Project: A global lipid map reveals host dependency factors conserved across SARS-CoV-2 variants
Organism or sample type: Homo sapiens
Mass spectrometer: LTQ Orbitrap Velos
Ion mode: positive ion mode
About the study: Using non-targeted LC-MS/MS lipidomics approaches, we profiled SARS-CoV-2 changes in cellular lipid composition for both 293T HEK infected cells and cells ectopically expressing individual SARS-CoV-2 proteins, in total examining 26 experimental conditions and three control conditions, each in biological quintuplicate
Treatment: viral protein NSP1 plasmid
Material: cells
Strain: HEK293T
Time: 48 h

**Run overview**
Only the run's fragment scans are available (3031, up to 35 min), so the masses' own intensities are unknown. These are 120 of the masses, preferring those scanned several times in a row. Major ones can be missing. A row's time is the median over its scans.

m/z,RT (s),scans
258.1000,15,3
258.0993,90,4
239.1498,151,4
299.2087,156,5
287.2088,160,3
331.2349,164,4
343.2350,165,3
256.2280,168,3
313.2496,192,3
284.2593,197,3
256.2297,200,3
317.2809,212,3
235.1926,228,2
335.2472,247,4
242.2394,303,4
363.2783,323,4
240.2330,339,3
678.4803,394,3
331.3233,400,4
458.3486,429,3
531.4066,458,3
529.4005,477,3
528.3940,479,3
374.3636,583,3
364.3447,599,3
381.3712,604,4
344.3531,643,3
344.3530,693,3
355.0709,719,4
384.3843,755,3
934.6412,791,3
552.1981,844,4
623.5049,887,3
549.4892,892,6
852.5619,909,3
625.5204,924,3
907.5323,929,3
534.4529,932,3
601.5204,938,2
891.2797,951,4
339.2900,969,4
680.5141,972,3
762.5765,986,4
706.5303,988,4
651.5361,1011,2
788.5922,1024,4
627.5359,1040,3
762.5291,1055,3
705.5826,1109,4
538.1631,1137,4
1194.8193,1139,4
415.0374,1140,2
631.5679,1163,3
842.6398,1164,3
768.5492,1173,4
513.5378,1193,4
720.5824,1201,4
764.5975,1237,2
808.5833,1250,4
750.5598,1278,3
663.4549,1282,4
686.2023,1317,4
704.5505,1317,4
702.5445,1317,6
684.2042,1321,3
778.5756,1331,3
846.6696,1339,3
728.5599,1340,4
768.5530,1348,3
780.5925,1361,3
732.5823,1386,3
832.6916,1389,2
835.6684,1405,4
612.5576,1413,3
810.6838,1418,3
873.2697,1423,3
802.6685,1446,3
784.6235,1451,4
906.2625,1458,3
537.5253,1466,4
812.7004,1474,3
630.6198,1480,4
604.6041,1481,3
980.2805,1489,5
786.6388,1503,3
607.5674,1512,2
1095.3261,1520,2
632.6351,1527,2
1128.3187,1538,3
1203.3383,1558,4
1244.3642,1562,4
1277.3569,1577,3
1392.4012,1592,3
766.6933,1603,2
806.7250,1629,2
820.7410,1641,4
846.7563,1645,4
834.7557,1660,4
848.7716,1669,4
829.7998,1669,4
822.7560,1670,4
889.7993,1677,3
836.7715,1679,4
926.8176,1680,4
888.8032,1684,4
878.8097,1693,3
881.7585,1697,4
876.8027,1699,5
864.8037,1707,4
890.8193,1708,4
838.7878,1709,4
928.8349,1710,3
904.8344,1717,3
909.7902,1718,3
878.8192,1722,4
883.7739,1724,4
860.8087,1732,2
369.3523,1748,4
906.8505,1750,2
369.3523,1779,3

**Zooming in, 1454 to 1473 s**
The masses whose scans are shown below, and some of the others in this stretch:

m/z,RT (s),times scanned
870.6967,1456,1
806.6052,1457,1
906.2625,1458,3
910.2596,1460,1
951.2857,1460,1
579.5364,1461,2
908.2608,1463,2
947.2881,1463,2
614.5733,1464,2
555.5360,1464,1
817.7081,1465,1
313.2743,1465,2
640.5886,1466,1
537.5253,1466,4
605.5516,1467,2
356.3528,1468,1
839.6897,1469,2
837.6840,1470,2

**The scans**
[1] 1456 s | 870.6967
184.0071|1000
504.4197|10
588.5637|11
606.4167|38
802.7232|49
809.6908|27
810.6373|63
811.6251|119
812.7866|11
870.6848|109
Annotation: Neutral losses: C3H9N to 811.6251. Tentative composition C50H97NO8P+. Estimated probability 0.69.

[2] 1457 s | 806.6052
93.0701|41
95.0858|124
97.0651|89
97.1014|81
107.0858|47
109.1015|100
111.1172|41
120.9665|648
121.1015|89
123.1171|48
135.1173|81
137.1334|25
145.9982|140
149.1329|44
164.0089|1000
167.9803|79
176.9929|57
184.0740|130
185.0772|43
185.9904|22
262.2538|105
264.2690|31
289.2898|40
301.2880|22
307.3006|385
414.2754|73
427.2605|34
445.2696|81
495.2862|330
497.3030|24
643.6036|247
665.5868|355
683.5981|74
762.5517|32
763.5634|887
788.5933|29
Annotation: Neutral losses: C2H8NO4P to 665.5868. Tentative composition C45H86NNaO7P+. Estimated probability 0.65.

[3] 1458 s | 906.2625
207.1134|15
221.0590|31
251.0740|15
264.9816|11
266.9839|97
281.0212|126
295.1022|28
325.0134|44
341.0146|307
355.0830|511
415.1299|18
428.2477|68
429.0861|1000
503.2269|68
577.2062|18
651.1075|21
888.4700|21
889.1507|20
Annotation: Reads as siloxane background ion. A better scan would help confirm this. Estimated probability 0.93.

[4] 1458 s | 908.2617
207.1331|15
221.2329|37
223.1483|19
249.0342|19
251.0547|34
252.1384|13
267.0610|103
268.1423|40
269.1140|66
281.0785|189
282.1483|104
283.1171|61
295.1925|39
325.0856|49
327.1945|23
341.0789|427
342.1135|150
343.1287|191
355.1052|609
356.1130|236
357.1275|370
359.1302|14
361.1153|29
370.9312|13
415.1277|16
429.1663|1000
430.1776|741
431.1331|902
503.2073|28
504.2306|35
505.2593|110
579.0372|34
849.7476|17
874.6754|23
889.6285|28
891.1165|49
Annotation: Reads as siloxane background ion. A better scan would help confirm this. Estimated probability 0.93.

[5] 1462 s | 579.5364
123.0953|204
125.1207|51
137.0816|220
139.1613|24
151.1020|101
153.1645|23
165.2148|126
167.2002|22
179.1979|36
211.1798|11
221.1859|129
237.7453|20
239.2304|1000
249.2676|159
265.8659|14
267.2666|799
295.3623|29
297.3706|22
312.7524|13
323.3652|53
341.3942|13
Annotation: Ion formula C37H71O4+; adduct and structure open. A better scan would help confirm this.

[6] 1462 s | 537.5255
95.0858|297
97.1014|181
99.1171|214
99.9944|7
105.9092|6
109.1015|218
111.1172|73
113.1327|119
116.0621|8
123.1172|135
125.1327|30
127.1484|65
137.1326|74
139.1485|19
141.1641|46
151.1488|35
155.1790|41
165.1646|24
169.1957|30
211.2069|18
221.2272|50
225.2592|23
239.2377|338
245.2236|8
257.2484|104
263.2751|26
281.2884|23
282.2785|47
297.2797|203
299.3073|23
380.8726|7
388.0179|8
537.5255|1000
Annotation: Fragments with one fitting formula: 123.1172 C9H15+, 109.1015 C8H13+, 99.1171 C7H15+, 97.1014 C7H13+, 95.0858 C7H11+. Formula candidates: C35H69O3+, score 0.88. The first would be C35H68O3 as [M+H]+.

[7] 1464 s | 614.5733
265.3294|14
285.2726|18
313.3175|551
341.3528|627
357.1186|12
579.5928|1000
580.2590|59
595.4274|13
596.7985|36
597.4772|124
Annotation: Tentative composition C37H76NO5+. A better scan would help confirm this. Some main peaks are unassigned, so the spectrum may be mixed.

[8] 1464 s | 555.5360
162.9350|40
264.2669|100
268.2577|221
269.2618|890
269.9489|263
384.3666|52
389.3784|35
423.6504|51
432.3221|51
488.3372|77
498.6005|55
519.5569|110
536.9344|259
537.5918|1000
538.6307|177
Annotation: Tentative composition C35H71O4+. This ion alone may not settle the call. Some main peaks are unassigned, so the spectrum may be mixed.

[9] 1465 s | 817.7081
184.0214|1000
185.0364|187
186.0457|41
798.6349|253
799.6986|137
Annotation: Neutral losses: H2O to 799.6986. Tentative composition C47H96N2O6P+. The selected precursor is its M+2 isotope peak.

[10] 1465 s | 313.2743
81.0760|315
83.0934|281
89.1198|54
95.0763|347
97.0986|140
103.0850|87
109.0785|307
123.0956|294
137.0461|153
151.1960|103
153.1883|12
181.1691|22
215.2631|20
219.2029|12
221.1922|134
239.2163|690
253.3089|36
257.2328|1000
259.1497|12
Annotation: Tentative composition C19H37O3+. A better scan would help confirm this. Some main peaks are unassigned, so the spectrum may be mixed.

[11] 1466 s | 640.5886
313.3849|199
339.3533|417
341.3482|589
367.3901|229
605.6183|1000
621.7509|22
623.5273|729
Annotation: Tentative composition C39H78NO5+. Some main peaks are unassigned, so the spectrum may be mixed.

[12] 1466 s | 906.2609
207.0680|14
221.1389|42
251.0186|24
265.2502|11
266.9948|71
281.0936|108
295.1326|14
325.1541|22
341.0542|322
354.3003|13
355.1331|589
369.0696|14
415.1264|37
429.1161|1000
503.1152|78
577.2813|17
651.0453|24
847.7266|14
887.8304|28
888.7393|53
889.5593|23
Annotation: Reads as siloxane background ion. A better scan would help confirm this. Estimated probability 0.93.

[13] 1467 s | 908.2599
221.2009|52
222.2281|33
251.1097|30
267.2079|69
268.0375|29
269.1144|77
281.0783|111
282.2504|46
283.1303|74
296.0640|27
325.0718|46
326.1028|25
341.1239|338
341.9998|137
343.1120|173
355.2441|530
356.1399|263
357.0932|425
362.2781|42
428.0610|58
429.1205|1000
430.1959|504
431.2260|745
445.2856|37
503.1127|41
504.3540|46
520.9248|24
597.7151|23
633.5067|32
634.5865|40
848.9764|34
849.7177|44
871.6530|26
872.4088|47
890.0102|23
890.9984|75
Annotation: Reads as siloxane background ion. A better scan would help confirm this. Estimated probability 0.93.

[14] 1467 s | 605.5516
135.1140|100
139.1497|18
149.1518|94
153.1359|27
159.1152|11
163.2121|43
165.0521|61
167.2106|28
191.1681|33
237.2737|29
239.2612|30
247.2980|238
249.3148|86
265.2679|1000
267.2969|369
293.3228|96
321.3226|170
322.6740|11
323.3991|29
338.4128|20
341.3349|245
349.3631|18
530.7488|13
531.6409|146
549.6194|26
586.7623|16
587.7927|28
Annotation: Tentative composition C39H73O4+. Some main peaks are unassigned, so the spectrum may be mixed.

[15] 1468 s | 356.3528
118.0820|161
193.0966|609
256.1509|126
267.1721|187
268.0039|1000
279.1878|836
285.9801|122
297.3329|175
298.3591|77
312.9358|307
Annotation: Tentative composition C22H46NO2+. Some main peaks are unassigned, so the spectrum may be mixed.

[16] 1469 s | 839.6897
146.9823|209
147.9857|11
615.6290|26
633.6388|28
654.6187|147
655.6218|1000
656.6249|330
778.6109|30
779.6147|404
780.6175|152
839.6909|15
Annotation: Tentative composition C47H95N2NaO6P+. The selected precursor is its M+2 isotope peak.

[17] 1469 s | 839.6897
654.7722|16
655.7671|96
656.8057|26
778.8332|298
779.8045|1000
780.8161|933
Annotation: Ion formula C47H95N2NaO6P+; adduct and structure open. The selected precursor is its M+2 isotope peak.

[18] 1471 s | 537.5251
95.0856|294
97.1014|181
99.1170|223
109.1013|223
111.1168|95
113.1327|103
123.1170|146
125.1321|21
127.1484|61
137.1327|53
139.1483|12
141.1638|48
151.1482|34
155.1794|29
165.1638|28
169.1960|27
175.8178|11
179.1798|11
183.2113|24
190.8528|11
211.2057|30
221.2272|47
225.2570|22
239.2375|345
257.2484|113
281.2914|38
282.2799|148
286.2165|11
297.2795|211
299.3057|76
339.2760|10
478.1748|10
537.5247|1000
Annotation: Fragments with one fitting formula: 123.1170 C9H15+, 109.1013 C8H13+, 99.1170 C7H15+, 97.1014 C7H13+, 95.0856 C7H11+. Formula candidates: C35H69O3+, score 0.77. The first would be C35H68O3 as [M+H]+.

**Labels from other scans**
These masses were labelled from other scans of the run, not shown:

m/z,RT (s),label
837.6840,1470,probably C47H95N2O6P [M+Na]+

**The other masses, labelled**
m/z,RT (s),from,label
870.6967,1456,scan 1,tentatively C50H97NO8P+
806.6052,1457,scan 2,tentatively C45H86NNaO7P+
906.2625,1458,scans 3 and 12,probably a siloxane background ion
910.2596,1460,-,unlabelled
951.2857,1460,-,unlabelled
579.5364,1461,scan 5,probably C37H71O4+
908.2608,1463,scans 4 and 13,probably a siloxane background ion
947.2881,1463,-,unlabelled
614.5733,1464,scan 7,tentatively C37H76NO5+ (the spectrum may be mixed)
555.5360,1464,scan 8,tentatively C35H71O4+ (the spectrum may be mixed)
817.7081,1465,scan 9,perhaps an isotope peak of C47H96N2O6P+
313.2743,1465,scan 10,tentatively C19H37O3+ (the spectrum may be mixed)
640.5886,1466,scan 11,tentatively C39H78NO5+ (the spectrum may be mixed)
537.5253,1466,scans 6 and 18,unlabelled
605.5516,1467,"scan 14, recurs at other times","tentatively C39H73O4+ (the spectrum may be mixed) (perhaps background, or a peak's tail)"
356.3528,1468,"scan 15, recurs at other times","tentatively C22H46NO2+ (the spectrum may be mixed) (perhaps background, or a peak's tail)"
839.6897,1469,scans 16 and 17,perhaps an isotope peak of C47H95N2NaO6P+